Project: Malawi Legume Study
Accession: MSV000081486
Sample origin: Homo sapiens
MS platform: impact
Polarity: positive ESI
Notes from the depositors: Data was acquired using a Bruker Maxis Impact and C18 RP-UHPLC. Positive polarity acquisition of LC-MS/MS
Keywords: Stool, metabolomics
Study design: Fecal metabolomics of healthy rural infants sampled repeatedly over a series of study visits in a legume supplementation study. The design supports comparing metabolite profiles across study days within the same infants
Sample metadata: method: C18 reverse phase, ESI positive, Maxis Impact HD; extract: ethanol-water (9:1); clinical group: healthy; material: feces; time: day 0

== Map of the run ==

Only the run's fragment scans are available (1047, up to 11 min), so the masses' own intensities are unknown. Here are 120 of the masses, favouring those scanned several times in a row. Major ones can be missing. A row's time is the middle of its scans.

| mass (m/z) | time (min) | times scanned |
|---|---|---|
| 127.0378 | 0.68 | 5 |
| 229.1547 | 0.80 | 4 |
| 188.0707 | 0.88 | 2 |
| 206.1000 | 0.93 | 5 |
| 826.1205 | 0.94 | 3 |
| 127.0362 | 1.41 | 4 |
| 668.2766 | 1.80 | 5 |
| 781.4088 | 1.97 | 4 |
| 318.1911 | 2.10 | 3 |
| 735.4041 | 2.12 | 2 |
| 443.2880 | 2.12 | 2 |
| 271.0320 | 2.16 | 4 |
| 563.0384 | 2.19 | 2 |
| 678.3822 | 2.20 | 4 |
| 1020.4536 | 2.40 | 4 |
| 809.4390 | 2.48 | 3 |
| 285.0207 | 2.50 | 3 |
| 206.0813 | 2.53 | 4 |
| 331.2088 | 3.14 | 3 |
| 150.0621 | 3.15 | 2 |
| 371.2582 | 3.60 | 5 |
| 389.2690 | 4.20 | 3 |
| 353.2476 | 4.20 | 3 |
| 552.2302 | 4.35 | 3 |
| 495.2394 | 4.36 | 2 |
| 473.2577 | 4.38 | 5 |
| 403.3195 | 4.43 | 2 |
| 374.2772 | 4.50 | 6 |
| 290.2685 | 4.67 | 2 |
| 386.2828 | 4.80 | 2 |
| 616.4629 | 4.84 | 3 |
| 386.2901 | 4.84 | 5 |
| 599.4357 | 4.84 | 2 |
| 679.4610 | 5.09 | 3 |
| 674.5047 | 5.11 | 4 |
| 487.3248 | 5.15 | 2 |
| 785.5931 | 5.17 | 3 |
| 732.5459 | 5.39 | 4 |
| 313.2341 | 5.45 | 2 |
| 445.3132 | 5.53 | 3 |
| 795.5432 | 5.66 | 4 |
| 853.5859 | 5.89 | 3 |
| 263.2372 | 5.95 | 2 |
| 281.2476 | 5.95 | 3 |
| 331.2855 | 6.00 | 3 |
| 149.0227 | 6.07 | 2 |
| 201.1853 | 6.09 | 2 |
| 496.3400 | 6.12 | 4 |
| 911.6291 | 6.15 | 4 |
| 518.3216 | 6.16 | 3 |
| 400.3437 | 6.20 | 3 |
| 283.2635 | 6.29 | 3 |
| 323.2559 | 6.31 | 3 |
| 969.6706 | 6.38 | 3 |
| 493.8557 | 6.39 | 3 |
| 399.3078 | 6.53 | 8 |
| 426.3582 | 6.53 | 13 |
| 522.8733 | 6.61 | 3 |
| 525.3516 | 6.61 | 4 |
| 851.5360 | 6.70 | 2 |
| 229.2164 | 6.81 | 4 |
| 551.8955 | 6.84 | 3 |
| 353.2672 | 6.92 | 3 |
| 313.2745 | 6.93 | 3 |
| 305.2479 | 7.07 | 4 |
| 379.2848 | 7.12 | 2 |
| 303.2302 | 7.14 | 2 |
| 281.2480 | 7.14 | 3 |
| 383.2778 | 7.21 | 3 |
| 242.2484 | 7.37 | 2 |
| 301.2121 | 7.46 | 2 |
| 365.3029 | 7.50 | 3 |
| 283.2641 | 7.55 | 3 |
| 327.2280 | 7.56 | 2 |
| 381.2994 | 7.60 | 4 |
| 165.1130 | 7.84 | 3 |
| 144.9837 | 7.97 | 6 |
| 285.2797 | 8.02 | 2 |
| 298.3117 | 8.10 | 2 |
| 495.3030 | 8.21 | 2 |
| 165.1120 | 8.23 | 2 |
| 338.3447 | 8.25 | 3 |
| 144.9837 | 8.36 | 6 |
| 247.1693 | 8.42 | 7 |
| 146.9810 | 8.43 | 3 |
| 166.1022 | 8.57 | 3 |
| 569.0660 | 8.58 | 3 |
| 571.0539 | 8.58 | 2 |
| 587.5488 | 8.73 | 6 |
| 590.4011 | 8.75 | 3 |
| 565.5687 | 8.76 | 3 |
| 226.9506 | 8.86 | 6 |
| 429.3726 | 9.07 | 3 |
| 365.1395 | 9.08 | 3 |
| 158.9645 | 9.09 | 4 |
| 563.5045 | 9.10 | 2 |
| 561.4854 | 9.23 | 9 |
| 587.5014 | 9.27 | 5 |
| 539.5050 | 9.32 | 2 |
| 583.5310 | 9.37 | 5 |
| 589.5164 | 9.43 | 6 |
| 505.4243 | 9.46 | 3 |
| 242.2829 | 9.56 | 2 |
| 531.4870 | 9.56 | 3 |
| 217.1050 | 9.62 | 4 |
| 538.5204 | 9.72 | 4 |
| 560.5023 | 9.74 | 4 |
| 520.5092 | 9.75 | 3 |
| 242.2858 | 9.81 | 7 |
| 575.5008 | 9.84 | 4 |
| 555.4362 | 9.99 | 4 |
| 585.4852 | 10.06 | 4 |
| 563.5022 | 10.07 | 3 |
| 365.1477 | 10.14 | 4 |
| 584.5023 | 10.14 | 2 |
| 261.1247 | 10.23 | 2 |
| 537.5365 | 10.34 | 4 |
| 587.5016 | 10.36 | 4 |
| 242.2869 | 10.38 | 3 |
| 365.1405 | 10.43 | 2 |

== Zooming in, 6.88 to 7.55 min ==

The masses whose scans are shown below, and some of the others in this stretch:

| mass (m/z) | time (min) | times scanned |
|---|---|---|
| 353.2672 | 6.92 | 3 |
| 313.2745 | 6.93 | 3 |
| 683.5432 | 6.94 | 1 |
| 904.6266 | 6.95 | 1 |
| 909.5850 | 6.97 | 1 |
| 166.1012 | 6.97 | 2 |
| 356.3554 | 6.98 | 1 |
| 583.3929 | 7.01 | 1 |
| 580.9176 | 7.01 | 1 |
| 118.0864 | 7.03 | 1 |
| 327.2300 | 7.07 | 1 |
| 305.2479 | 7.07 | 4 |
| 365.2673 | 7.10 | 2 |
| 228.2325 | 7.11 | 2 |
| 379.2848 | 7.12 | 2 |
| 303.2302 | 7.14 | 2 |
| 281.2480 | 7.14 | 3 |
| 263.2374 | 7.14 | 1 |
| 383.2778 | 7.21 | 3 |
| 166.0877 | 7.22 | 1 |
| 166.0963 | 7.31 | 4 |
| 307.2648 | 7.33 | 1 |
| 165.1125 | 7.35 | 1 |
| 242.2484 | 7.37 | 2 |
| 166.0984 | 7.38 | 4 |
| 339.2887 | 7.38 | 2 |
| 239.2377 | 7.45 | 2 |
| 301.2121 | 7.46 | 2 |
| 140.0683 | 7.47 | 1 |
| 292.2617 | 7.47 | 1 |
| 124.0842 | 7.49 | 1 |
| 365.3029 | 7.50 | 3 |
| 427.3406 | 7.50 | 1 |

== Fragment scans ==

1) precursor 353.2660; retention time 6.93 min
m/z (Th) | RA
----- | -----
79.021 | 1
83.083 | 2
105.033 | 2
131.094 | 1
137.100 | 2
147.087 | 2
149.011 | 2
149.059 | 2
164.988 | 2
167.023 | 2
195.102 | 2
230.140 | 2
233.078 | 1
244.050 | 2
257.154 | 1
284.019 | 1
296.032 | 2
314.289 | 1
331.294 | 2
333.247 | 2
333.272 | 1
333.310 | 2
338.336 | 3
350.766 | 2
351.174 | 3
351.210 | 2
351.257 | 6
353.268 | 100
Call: Best ion formula, uncertain: C21H37O4+. A better scan would help confirm this.

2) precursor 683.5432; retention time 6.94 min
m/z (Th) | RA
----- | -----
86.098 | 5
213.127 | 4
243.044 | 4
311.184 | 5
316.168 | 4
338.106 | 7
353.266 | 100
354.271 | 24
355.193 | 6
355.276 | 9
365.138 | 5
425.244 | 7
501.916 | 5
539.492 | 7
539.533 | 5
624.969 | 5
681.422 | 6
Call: Ion formula C38H76NaO8+; adduct and structure open. A better scan would help confirm this.
Peak formulas, by exact mass: m/z 353.266 C19H38NaO4+; m/z 213.127 C15H17O+

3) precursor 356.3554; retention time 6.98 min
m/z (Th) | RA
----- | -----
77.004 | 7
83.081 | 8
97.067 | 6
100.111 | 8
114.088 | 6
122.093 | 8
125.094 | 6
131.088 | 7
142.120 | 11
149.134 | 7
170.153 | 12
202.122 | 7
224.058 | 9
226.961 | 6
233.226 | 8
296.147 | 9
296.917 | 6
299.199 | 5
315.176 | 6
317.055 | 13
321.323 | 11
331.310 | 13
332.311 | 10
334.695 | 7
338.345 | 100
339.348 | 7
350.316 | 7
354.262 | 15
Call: Ion C22H46NO2+, likely [M+H]+ of C22H45NO2; structure open. A better scan would help confirm this.
Peak formulas, by exact mass: m/z 338.345 C22H44NO+; m/z 170.153 C10H20NO+; m/z 100.111 C6H14N+

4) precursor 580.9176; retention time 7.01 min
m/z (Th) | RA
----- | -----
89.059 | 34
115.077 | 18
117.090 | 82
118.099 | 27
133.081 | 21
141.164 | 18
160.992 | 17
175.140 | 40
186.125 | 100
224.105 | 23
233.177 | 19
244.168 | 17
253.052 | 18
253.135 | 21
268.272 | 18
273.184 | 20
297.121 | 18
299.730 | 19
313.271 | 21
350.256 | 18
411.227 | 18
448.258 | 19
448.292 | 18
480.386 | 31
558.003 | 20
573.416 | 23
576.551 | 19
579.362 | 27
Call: Fragments with one fitting formula: 141.164 C10H21+, 89.059 C4H9O2+. No formula scored well. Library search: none.

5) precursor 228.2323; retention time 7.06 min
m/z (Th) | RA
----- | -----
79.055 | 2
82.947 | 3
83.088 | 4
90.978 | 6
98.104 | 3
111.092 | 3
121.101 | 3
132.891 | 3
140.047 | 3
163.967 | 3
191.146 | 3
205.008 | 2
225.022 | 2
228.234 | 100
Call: Best ion formula, uncertain: C14H30NO+. A better scan would help confirm this.

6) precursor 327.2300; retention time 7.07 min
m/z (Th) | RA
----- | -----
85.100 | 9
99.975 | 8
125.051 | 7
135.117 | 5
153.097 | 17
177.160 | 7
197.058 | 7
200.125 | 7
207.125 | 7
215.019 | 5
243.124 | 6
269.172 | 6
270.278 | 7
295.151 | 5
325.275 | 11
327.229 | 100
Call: Best ion formula, uncertain: C22H31O2+. A better scan would help confirm this.

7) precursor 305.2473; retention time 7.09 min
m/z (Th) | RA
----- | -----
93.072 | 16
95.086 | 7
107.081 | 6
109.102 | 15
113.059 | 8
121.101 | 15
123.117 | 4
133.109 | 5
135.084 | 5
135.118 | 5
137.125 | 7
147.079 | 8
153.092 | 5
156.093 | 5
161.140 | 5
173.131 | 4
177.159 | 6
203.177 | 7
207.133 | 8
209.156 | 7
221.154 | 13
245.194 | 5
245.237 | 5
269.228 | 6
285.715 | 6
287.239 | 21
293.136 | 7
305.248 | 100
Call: Ion formula C20H33O2+; adduct and structure open.

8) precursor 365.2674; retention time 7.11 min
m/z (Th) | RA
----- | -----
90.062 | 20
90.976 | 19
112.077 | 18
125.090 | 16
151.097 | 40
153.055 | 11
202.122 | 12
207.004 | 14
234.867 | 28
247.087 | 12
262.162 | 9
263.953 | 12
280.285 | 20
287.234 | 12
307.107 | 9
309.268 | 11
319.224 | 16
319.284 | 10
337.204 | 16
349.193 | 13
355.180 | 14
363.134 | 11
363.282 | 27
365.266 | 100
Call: Best ion formula, uncertain: C22H37O4+. A better scan would help confirm this.

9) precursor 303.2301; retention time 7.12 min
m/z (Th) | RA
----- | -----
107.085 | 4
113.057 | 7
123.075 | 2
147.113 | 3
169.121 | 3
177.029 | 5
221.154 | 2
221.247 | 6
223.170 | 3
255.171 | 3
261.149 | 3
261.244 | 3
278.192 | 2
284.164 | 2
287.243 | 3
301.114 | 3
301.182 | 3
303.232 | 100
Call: Best ion formula, uncertain: C20H31O2+. A better scan would help confirm this.

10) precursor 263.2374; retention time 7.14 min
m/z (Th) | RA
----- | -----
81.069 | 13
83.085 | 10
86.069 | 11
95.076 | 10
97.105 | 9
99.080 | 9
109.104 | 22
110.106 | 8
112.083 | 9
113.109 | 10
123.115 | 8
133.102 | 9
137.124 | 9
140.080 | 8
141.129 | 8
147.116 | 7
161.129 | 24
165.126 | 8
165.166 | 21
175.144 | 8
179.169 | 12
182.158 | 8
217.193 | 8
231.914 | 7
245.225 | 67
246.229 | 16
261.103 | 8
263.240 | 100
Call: Fragments with one fitting formula: 133.102 C10H13+, 83.085 C6H11+. No formula scored well. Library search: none.

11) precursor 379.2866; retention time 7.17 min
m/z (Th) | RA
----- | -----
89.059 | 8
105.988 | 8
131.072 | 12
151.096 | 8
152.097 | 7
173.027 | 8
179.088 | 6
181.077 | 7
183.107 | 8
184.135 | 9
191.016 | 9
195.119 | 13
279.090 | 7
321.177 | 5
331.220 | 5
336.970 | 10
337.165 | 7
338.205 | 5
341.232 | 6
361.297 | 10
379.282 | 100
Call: Best ion formula, uncertain: C23H39O4+. A better scan would help confirm this.

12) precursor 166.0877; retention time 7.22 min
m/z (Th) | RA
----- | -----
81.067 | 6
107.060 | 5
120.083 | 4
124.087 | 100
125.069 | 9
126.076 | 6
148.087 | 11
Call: Formula candidates: C9H12NO2+ 0.18. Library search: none.

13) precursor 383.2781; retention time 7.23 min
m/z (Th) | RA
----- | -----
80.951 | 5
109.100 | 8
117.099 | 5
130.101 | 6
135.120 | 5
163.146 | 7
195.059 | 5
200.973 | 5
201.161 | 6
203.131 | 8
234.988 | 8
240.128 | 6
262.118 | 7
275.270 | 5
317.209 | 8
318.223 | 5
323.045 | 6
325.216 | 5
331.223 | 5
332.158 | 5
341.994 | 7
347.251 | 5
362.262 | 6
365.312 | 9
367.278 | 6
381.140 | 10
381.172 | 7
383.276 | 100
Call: Best ion formula, uncertain: C22H39O5+. A better scan would help confirm this.

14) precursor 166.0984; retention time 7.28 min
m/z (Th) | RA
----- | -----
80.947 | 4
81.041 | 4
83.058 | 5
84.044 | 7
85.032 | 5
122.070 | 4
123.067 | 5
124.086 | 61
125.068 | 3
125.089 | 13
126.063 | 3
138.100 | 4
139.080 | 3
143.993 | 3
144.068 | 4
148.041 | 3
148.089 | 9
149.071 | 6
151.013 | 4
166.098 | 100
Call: Ion C8H12N3O+, likely [M+H]+ of C8H11N3O; structure open. A better scan would help confirm this.
Peak formulas, by exact mass: m/z 166.098 C8H12N3O+ precursor; m/z 149.071 C8H9N2O+; m/z 124.086 C6H10N3+; m/z 84.044 C4H6NO+
Ranked candidates for C8H11N3O [M+H]+: N-(2,5-dimethylpyrimidin-4-yl)acetamide, CC(=O)Nc1nc(C)ncc1C (in silico) 0.06; CC(=O)Nc1cnc(C)nc1C (in silico) 0.03; CC(=O)Nc1nc(C)cnc1C (in silico) 0.03; not listed 0.88

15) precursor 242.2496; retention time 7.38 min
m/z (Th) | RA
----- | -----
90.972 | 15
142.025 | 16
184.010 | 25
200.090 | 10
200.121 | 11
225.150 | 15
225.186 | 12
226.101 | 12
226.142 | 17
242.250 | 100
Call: Best ion formula, uncertain: C15H32NO+. A better scan would help confirm this.

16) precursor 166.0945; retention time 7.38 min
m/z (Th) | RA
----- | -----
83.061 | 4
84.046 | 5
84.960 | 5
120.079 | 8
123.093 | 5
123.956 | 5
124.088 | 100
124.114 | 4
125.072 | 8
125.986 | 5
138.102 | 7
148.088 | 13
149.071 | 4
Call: Fragments with one fitting formula: 84.046 C4H6NO+. Formula candidates: C6H13N3NaO+ 0.20. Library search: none.

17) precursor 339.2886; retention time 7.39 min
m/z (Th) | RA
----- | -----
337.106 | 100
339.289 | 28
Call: Best ion formula, uncertain: C21H39O3+. A better scan would help confirm this. Some main peaks are unassigned, so the spectrum may be mixed.

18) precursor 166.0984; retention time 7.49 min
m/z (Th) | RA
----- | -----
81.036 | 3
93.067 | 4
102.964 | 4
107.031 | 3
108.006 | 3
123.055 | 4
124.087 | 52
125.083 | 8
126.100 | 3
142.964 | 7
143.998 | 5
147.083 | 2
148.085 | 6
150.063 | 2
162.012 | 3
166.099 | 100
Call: Neutral losses: C2H2O to 124.087. Formula candidates: C8H12N3O+ 0.39. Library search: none.

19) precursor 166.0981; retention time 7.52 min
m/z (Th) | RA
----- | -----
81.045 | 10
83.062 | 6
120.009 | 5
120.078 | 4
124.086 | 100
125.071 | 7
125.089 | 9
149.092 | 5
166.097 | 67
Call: Best ion formula, uncertain: C8H12N3O+. A better scan would help confirm this.
Peak formulas, by exact mass: m/z 166.097 C8H12N3O+ precursor; m/z 125.071 C6H9N2O+; m/z 124.086 C6H10N3+; m/z 81.045 C4H5N2+

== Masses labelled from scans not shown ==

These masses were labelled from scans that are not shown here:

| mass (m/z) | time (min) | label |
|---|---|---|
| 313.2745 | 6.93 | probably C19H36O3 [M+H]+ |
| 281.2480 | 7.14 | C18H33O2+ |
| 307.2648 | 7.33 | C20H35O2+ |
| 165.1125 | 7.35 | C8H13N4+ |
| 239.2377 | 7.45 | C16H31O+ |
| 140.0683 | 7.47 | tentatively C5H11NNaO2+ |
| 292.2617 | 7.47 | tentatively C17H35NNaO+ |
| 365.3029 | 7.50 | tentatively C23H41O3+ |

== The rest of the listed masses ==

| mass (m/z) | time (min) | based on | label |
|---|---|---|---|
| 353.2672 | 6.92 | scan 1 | tentatively C21H37O4+ |
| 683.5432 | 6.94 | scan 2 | probably C38H76NaO8+ |
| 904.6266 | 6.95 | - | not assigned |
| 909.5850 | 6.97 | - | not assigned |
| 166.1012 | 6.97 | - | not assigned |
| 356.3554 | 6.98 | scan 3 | probably C22H45NO2 [M+H]+ |
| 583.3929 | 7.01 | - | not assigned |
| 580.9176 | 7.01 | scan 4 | not assigned |
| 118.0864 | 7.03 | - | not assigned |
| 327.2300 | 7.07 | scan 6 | tentatively C22H31O2+ |
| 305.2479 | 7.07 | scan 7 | probably C20H33O2+ |
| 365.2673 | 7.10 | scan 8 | tentatively C22H37O4+ |
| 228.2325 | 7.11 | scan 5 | tentatively C14H30NO+ |
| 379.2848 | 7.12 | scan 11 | tentatively C23H39O4+ |
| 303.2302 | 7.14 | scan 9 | tentatively C20H31O2+ |
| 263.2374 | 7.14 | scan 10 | not assigned |
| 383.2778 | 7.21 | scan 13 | tentatively C22H39O5+ |
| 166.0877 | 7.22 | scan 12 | not assigned |
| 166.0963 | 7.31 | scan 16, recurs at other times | not assigned (perhaps background, or a peak's tail) |
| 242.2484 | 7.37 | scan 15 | tentatively C15H32NO+ |
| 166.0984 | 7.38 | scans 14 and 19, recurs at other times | probably C8H11N3O [M+H]+ (perhaps background, or a peak's tail) |
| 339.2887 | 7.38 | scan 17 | tentatively C21H39O3+ (the spectrum may be mixed) |
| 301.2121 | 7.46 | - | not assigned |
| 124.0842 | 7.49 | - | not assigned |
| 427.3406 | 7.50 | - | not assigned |